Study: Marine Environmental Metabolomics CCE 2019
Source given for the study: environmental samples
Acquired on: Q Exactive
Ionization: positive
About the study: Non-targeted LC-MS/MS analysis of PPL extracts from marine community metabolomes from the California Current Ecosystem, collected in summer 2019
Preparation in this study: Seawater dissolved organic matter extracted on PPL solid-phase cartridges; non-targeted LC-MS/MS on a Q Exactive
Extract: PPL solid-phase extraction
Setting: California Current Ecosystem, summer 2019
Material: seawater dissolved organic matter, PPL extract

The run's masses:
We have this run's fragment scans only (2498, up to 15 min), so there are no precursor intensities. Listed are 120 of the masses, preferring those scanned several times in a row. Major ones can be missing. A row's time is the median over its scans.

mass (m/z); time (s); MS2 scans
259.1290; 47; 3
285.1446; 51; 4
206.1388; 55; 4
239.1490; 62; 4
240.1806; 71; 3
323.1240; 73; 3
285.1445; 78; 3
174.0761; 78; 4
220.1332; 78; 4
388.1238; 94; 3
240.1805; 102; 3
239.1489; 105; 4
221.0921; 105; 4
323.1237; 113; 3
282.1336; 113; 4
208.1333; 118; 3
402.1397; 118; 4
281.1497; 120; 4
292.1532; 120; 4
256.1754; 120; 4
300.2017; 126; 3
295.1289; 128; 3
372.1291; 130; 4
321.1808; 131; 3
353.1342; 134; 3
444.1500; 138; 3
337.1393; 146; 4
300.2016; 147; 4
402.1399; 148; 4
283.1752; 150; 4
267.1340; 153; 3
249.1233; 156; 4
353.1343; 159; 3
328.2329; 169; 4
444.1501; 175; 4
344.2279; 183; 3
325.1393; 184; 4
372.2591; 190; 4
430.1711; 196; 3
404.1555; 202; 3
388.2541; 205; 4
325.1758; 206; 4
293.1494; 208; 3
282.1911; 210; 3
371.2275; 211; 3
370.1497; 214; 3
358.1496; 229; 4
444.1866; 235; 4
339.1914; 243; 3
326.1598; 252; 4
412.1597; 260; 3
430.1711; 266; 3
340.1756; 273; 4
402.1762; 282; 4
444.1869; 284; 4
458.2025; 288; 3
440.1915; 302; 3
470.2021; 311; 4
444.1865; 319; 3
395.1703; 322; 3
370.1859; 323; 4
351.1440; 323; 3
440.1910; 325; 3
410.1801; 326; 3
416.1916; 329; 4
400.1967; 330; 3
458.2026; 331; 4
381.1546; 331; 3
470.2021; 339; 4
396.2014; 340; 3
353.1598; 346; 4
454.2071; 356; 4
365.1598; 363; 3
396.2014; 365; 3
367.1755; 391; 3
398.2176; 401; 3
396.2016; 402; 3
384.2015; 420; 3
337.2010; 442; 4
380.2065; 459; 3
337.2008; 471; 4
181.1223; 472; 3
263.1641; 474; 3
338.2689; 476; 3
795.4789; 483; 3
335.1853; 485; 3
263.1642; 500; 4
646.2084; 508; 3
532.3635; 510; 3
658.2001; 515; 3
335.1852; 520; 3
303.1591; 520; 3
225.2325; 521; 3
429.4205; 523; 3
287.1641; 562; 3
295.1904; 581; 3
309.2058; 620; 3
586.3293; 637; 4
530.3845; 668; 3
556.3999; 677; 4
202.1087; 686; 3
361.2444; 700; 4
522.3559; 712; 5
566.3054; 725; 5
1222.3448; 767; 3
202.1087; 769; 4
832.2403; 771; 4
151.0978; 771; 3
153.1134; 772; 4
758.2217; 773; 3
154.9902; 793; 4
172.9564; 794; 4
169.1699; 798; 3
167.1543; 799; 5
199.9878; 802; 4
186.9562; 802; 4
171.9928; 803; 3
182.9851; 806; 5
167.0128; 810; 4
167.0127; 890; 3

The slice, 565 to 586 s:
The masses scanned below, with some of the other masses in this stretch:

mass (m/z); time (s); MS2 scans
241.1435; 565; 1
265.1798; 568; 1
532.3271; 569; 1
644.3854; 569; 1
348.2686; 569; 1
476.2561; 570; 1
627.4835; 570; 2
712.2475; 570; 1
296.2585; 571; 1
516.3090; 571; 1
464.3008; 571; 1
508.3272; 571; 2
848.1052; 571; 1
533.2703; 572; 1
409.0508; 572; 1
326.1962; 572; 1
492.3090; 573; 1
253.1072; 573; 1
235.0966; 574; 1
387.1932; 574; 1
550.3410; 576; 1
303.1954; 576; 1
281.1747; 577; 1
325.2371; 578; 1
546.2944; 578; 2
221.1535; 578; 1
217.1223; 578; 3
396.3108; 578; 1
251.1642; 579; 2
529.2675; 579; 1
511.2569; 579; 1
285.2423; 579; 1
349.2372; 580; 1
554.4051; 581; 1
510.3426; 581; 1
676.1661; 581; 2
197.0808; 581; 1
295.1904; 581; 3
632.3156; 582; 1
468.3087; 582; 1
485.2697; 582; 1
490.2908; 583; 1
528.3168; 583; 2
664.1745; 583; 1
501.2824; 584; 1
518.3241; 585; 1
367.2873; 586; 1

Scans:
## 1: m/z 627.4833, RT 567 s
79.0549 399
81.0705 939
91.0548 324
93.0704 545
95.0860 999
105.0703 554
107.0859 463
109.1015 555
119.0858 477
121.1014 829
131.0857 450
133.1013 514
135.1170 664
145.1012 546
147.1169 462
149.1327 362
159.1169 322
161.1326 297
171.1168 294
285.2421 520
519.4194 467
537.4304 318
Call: Ion C36H67O8+, likely [M+H]+ of C36H66O8; structure open. Confidence 0.83.
Annotated peaks: 79.0549 C6H7+; 81.0705 C6H9+; 91.0548 C7H7+; 93.0704 C7H9+; 95.0860 C7H11+; 105.0703 C8H9+; 107.0859 C8H11+; 109.1015 C8H13+; 119.0858 C9H11+; 121.1014 C9H13+; 131.0857 C10H11+; 135.1170 C10H15+; 147.1169 C11H15+; 149.1327 C11H17+; 159.1169 C12H15+; 161.1326 C12H17+; 171.1168 C13H15+; 537.4304 C36H57O3+

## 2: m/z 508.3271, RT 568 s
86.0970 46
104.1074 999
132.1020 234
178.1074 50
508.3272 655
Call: [M+H]+ of C28H45NO7; probably CCC=CCC=CCC=CCC=CCC=CCC(=O)OCC(O)COC(OCC[N+](C)(C)C)C(=O)[O-] or a near isomer. Confidence 0.71.
Annotated peaks: 86.0970 C5H12N+; 104.1074 C5H14NO+; 132.1020 C6H14NO2+; 178.1074 C7H16NO4+; 508.3272 C28H46NO7+ precursor

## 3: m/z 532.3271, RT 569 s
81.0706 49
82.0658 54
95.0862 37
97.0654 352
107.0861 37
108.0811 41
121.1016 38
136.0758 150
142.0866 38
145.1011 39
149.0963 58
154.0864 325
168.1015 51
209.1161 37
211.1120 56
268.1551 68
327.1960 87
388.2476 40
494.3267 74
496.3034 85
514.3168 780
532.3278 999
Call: Ion C30H46NO7+, likely [M+H]+ of C30H45NO7; structure open. Confidence 0.85.
Annotated peaks: 81.0706 C6H9+; 82.0658 C5H8N+; 95.0862 C7H11+; 97.0654 C6H9O+; 107.0861 C8H11+; 108.0811 C7H10N+; 121.1016 C9H13+; 136.0758 C8H10NO+; 142.0866 C7H12NO2+; 149.0963 C10H13O+; 154.0864 C8H12NO2+; 168.1015 C9H14NO2+; 211.1120 C15H15O+; 268.1551 C14H22NO4+; 327.1960 C21H27O3+; 514.3168 C30H44NO6+ (H2O lost); 532.3278 C30H46NO7+ precursor

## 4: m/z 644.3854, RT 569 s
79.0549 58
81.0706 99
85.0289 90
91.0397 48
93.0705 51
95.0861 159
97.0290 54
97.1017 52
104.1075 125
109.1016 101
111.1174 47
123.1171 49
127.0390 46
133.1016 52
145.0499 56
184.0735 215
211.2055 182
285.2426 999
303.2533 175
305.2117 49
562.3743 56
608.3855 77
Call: Ion formula probably C29H58NO14+.
Annotated peaks: 79.0549 C6H7+; 81.0706 C6H9+; 85.0289 C4H5O2+; 91.0397 C3H7O3+; 93.0705 C7H9+; 95.0861 C7H11+; 97.0290 C5H5O2+; 97.1017 C7H13+; 109.1016 C8H13+; 111.1174 C8H15+; 123.1171 C9H15+; 127.0390 C6H7O3+; 145.0499 C6H9O4+; 211.2055 C14H27O+; 285.2426 C17H33O3+; 303.2533 C17H35O4+; 305.2117 C19H29O3+

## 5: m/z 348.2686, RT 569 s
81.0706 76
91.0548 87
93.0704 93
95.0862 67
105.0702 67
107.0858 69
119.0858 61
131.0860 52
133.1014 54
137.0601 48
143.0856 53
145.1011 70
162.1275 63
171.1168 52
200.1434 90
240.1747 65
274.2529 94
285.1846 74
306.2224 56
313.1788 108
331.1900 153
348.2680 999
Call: Precursor loses C3H6 to 306.2224. By mass alone: 143.0856 C11H11+, 137.0601 C8H9O2+, 131.0860 C10H11+, 119.0858 C9H11+, 107.0858 C8H11+, 105.0702 C8H9+, 95.0862 C7H11+, 93.0704 C7H9+, 91.0548 C7H7+, 81.0706 C6H9+.

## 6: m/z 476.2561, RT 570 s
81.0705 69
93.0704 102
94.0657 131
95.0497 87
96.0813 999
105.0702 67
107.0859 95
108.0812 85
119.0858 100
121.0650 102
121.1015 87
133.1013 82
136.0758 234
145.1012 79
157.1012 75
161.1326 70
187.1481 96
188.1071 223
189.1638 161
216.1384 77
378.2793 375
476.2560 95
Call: Formula candidates: C26H39NO5P+ 0.37. Precursor loses H3PO4 to 378.2793. By mass alone: 161.1326 C12H17+, 157.1012 C12H13+, 136.0758 C8H10NO+, 121.1015 C9H13+, 121.0650 C8H9O+, 119.0858 C9H11+, 108.0812 C7H10N+, 107.0859 C8H11+, 105.0702 C8H9+, 96.0813 C6H10N+, 95.0497 C6H7O+, 94.0657 C6H8N+, 93.0704 C7H9+, 81.0705 C6H9+.

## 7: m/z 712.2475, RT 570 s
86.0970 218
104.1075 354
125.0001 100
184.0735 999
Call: By mass alone: 104.1075 C5H14NO+, 86.0970 C5H12N+.

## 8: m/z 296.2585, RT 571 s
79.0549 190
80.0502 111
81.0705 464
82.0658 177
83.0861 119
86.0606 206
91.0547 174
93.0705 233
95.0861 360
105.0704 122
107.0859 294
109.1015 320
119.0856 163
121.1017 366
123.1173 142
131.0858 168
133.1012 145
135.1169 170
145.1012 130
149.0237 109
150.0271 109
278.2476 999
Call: Composition C18H34NO2+; not identified further. Confidence 0.99.
Annotated peaks: 79.0549 C6H7+; 80.0502 C5H6N+; 81.0705 C6H9+; 82.0658 C5H8N+; 83.0861 C6H11+; 86.0606 C4H8NO+; 91.0547 C7H7+; 93.0705 C7H9+; 95.0861 C7H11+; 105.0704 C8H9+; 107.0859 C8H11+; 109.1015 C8H13+; 119.0856 C9H11+; 121.1017 C9H13+; 123.1173 C9H15+; 131.0858 C10H11+; 135.1169 C10H15+

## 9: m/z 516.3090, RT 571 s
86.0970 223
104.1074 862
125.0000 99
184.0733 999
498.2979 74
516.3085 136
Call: Lipid: LPC 18:4 (C26H46NO7P, [M+H]+). Double-bond position and branching are not determined.
Annotated peaks: 86.0970 C5H12N+; 104.1074 C5H14NO+; 125.0000 C2H6O4P+; 184.0733 C5H15NO4P+; 498.2979 C26H45NO6P+ (H2O lost); 516.3085 C26H47NO7P+ precursor

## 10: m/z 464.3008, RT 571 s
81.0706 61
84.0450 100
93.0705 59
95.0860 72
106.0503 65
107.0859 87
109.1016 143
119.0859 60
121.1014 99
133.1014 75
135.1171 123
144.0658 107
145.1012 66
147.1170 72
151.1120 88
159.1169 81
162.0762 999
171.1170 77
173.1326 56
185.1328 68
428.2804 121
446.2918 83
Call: Composition C26H42NO6+; not identified further. Confidence 1.00.
Annotated peaks: 81.0706 C6H9+; 84.0450 C4H6NO+; 93.0705 C7H9+; 95.0860 C7H11+; 106.0503 C3H8NO3+; 107.0859 C8H11+; 109.1016 C8H13+; 119.0859 C9H11+; 121.1014 C9H13+; 135.1171 C10H15+; 144.0658 C6H10NO3+; 147.1170 C11H15+; 151.1120 C10H15O+; 159.1169 C12H15+; 162.0762 C6H12NO4+; 171.1170 C13H15+; 173.1326 C13H17+; 185.1328 C14H17+; 428.2804 C26H38NO4+ (2 H2O lost); 446.2918 C26H40NO5+ (H2O lost)

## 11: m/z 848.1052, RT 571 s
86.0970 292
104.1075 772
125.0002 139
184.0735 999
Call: By mass alone: 104.1075 C5H14NO+, 86.0970 C5H12N+.

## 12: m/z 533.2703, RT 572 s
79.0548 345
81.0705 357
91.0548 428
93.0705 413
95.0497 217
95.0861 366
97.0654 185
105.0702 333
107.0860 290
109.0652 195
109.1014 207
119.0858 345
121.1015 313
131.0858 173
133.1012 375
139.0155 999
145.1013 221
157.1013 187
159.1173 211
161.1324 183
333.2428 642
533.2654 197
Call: By mass alone: 159.1173 C12H15+, 157.1013 C12H13+, 131.0858 C10H11+, 121.1015 C9H13+, 119.0858 C9H11+, 109.1014 C8H13+, 109.0652 C7H9O+, 107.0860 C8H11+, 105.0702 C8H9+, 97.0654 C6H9O+, 95.0861 C7H11+, 95.0497 C6H7O+, 93.0705 C7H9+, 91.0548 C7H7+, 81.0705 C6H9+, 79.0548 C6H7+.

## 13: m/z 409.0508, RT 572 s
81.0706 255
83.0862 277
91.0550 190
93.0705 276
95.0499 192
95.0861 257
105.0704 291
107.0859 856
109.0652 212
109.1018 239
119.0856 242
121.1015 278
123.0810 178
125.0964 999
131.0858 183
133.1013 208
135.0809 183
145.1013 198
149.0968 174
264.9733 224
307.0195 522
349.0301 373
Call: Formula candidates: C12H19NaO12P+ 0.27; C19H18ClO6S+ 0.09. Precursor loses C2H4O2 to 349.0301. By mass alone: 149.0968 C10H13O+, 135.0809 C9H11O+, 131.0858 C10H11+, 125.0964 C8H13O+, 123.0810 C8H11O+, 121.1015 C9H13+, 119.0856 C9H11+, 109.1018 C8H13+, 109.0652 C7H9O+, 107.0859 C8H11+, 105.0704 C8H9+, 95.0861 C7H11+, 95.0499 C6H7O+, 93.0705 C7H9+, 91.0550 C7H7+, 83.0862 C6H11+, 81.0706 C6H9+.

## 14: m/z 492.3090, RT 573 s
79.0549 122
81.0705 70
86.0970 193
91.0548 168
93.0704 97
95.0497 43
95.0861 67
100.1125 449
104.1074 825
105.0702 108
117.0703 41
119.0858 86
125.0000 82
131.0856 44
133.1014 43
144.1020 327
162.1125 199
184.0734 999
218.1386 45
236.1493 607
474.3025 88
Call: Fragments are those of a lysophosphatidylcholine. Mass fits LPC 16:2, C24H46NO7P, as [M+H]+. The chain is known only by its carbons and double bonds.
Annotated peaks: 79.0549 C6H7+; 81.0705 C6H9+; 86.0970 C5H12N+; 91.0548 C7H7+; 93.0704 C7H9+; 95.0497 C6H7O+; 95.0861 C7H11+; 100.1125 C6H14N+; 104.1074 C5H14NO+; 105.0702 C8H9+; 117.0703 C9H9+; 119.0858 C9H11+; 125.0000 C2H6O4P+; 131.0856 C10H11+; 144.1020 C7H14NO2+; 162.1125 C7H16NO3+; 184.0734 C5H15NO4P+; 218.1386 C10H20NO4+

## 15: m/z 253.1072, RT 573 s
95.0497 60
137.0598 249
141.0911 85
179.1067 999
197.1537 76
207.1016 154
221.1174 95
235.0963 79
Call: Composition C13H17O5+; not identified further. Confidence 1.00.
Annotated peaks: 95.0497 C6H7O+; 137.0598 C8H9O2+; 141.0911 C8H13O2+; 179.1067 C11H15O2+ (C2H2O3 lost); 207.1016 C12H15O3+ (CH2O2 lost); 235.0963 C13H15O4+ (H2O lost)

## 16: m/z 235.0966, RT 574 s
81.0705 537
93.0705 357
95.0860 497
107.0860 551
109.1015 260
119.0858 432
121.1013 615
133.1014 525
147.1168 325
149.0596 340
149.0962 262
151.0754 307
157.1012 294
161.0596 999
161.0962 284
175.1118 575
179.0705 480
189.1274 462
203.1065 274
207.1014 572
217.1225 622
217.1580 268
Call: Composition C13H15O4+; not identified further. Confidence 1.00.
Annotated peaks: 81.0705 C6H9+; 93.0705 C7H9+; 95.0860 C7H11+; 107.0860 C8H11+; 119.0858 C9H11+; 121.1013 C9H13+; 147.1168 C11H15+ (C2O4 lost); 149.0596 C9H9O2+ (C4H6O2 lost); 149.0962 C10H13O+ (C3H2O3 lost); 151.0754 C9H11O2+ (C4H4O2 lost); 157.1012 C12H13+ (CH2O4 lost); 161.0596 C10H9O2+ (C3H6O2 lost); 161.0962 C11H13O+ (C2H2O3 lost); 179.0705 C10H11O3+ (C3H4O lost); 207.1014 C12H15O3+ (CO lost)

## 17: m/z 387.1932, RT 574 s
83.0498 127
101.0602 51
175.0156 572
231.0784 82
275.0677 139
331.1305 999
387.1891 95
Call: Ion formula probably C21H27N2O5+. Confidence 0.75.
Annotated peaks: 83.0498 C5H7O+; 101.0602 C5H9O2+; 275.0677 C13H11N2O5+; 331.1305 C17H19N2O5+ (C4H8 lost); 387.1891 C21H27N2O5+ precursor

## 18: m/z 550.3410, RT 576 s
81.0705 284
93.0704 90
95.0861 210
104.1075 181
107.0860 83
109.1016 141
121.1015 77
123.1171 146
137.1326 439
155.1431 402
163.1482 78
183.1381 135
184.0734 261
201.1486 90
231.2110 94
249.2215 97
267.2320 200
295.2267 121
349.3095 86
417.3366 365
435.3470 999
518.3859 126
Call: Ion C27H52NO8S+, likely [M+NH4]+ of C27H48O8S; structure open. Confidence 0.88.
Annotated peaks: 81.0705 C6H9+; 93.0704 C7H9+; 95.0861 C7H11+; 107.0860 C8H11+; 109.1016 C8H13+; 121.1015 C9H13+; 123.1171 C9H15+; 137.1326 C10H17+; 155.1431 C10H19O+; 163.1482 C12H19+; 183.1381 C11H19O2+; 201.1486 C11H21O3+; 231.2110 C17H27+; 249.2215 C17H29O+; 267.2320 C17H31O2+; 295.2267 C18H31O3+

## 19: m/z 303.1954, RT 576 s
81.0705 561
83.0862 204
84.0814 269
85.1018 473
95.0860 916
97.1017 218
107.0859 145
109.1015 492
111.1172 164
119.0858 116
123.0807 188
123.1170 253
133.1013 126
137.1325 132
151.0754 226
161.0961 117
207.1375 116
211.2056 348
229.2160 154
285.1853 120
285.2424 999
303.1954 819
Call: Precursor loses H2O to 285.1853. By mass alone: 161.0961 C11H13O+, 137.1325 C10H17+, 123.1170 C9H15+, 123.0807 C8H11O+, 119.0858 C9H11+, 111.1172 C8H15+, 109.1015 C8H13+, 107.0859 C8H11+, 97.1017 C7H13+, 95.0860 C7H11+, 85.1018 C6H13+, 84.0814 C5H10N+, 83.0862 C6H11+, 81.0705 C6H9+.

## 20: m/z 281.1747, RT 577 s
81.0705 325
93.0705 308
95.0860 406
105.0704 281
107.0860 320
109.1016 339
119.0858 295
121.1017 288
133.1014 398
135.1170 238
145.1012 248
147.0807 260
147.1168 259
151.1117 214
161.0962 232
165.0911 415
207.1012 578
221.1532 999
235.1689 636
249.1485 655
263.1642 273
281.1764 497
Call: Ion C16H25O4+, likely [M+H]+ of C16H24O4; structure open. Confidence 0.84.
Annotated peaks: 81.0705 C6H9+; 93.0705 C7H9+; 95.0860 C7H11+; 105.0704 C8H9+; 107.0860 C8H11+; 109.1016 C8H13+; 119.0858 C9H11+; 121.1017 C9H13+; 135.1170 C10H15+; 147.0807 C10H11O+; 147.1168 C11H15+; 151.1117 C10H15O+; 161.0962 C11H13O+; 165.0911 C10H13O2+; 249.1485 C15H21O3+ (CH4O lost); 263.1642 C16H23O3+ (H2O lost); 281.1764 C16H25O4+ precursor

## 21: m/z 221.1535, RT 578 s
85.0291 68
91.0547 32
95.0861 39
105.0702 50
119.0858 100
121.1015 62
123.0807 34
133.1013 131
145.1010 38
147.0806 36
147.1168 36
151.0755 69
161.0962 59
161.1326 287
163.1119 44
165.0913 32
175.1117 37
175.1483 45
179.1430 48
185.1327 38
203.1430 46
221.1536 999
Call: Composition C14H21O2+; not identified further. Confidence 1.00.
Annotated peaks: 85.0291 C4H5O2+; 91.0547 C7H7+; 95.0861 C7H11+; 105.0702 C8H9+; 119.0858 C9H11+; 121.1015 C9H13+; 123.0807 C8H11O+ (C6H10O lost); 147.0806 C10H11O+ (C4H10O lost); 147.1168 C11H15+ (C3H6O2 lost); 151.0755 C9H11O2+ (C5H10 lost); 161.0962 C11H13O+ (C3H8O lost); 161.1326 C12H17+ (C2H4O2 lost); 163.1119 C11H15O+ (C3H6O lost); 165.0913 C10H13O2+ (C4H8 lost); 175.1117 C12H15O+ (C2H6O lost); 175.1483 C13H19+ (CH2O2 lost); 179.1430 C12H19O+ (C2H2O lost); 185.1327 C14H17+ (2 H2O lost); 203.1430 C14H19O+ (H2O lost); 221.1536 C14H21O2+ precursor

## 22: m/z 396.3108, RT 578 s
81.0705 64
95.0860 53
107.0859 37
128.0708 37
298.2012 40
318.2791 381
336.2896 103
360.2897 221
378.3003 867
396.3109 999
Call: Composition C23H42NO4+; not identified further. Confidence 1.00.
Annotated peaks: 81.0705 C6H9+; 95.0860 C7H11+; 107.0859 C8H11+; 128.0708 C6H10NO2+; 318.2791 C21H36NO+ (C2H6O3 lost); 360.2897 C23H38NO2+ (2 H2O lost); 378.3003 C23H40NO3+ (H2O lost); 396.3109 C23H42NO4+ precursor

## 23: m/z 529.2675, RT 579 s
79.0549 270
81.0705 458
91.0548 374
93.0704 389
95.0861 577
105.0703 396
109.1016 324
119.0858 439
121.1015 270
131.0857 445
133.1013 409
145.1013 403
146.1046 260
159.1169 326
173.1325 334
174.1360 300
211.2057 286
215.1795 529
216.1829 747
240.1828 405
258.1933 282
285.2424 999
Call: Composition C23H45O11S+; not identified further. This ion alone may not settle the call. Confidence 0.95.
Annotated peaks: 79.0549 C6H7+; 81.0705 C6H9+; 91.0548 C7H7+; 93.0704 C7H9+; 95.0861 C7H11+; 105.0703 C8H9+; 109.1016 C8H13+; 119.0858 C9H11+; 121.1015 C9H13+; 131.0857 C10H11+; 159.1169 C12H15+; 173.1325 C13H17+; 211.2057 C14H27O+; 215.1795 C16H23+; 285.2424 C17H33O3+

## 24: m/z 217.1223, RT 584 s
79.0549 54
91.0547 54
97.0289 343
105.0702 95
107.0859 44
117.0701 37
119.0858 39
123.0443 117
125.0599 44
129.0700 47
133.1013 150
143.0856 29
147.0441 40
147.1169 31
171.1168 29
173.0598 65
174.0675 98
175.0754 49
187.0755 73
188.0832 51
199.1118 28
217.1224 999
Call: Composition C14H17O2+; not identified further. Confidence 1.00.
Annotated peaks: 79.0549 C6H7+; 91.0547 C7H7+; 97.0289 C5H5O2+; 105.0702 C8H9+; 107.0859 C8H11+; 117.0701 C9H9+; 119.0858 C9H11+ (C5H6O2 lost); 123.0443 C7H7O2+ (C7H10 lost); 125.0599 C7H9O2+ (C7H8 lost); 129.0700 C10H9+ (C4H8O2 lost); 143.0856 C11H11+ (C3H6O2 lost); 147.0441 C9H7O2+ (C5H10 lost); 147.1169 C11H15+ (C3H2O2 lost); 171.1168 C13H15+ (CH2O2 lost); 173.0598 C11H9O2+ (C3H8 lost); 174.0675 C11H10O2+•; 175.0754 C11H11O2+ (C3H6 lost); 187.0755 C12H11O2+ (C2H6 lost); 188.0832 C12H12O2+•; 199.1118 C14H15O+ (H2O lost); 217.1224 C14H17O2+ precursor

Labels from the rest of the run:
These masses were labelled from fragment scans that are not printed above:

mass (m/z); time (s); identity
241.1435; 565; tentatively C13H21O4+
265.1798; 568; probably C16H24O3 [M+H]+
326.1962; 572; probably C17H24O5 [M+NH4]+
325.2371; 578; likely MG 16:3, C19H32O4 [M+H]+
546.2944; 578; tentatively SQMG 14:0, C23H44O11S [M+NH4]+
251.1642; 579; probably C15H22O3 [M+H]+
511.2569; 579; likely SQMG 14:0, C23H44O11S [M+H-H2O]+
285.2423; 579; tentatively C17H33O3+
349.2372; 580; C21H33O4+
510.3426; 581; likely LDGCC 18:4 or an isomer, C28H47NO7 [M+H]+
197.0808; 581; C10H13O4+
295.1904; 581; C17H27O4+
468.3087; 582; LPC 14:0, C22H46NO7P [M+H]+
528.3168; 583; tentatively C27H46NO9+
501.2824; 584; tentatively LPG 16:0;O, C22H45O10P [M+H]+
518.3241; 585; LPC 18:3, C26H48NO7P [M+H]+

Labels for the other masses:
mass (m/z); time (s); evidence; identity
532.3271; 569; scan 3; probably C30H45NO7 [M+H]+
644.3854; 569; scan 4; tentatively C29H58NO14+
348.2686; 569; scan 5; unlabelled
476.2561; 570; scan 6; unlabelled
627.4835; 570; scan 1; probably C36H66O8 [M+H]+
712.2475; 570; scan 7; unlabelled
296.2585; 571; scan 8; C18H34NO2+
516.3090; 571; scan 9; LPC 18:4, C26H46NO7P [M+H]+
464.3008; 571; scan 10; C26H42NO6+
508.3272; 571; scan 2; likely CCC=CCC=CCC=CCC=CCC=CCC(=O)OCC(O)COC(OCC[N+](C)(C)C)C(=O)[O-] or an isomer, C28H45NO7 [M+H]+
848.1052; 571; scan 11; unlabelled
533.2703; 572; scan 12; unlabelled
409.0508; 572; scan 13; unlabelled
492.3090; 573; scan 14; LPC 16:2, C24H46NO7P [M+H]+
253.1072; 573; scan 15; C13H17O5+
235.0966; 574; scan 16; C13H15O4+
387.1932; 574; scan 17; tentatively C21H27N2O5+
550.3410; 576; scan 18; probably C27H48O8S [M+NH4]+
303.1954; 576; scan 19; unlabelled
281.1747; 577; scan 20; probably C16H24O4 [M+H]+
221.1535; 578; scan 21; C14H21O2+
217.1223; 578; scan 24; C14H17O2+
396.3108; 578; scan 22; C23H42NO4+
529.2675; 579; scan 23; probably C23H45O11S+
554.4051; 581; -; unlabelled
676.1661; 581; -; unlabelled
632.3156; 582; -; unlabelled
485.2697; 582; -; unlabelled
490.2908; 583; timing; probably [M+Na]+ of the molecule that gives 468.3087 (LPC 14:0)
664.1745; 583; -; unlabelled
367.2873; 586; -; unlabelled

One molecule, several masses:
- At 582 s, 2 masses probably come from one molecule, LPC 14:0 (C22H46NO7P): 468.3087 [M+H]+ and 490.2908 [M+Na]+.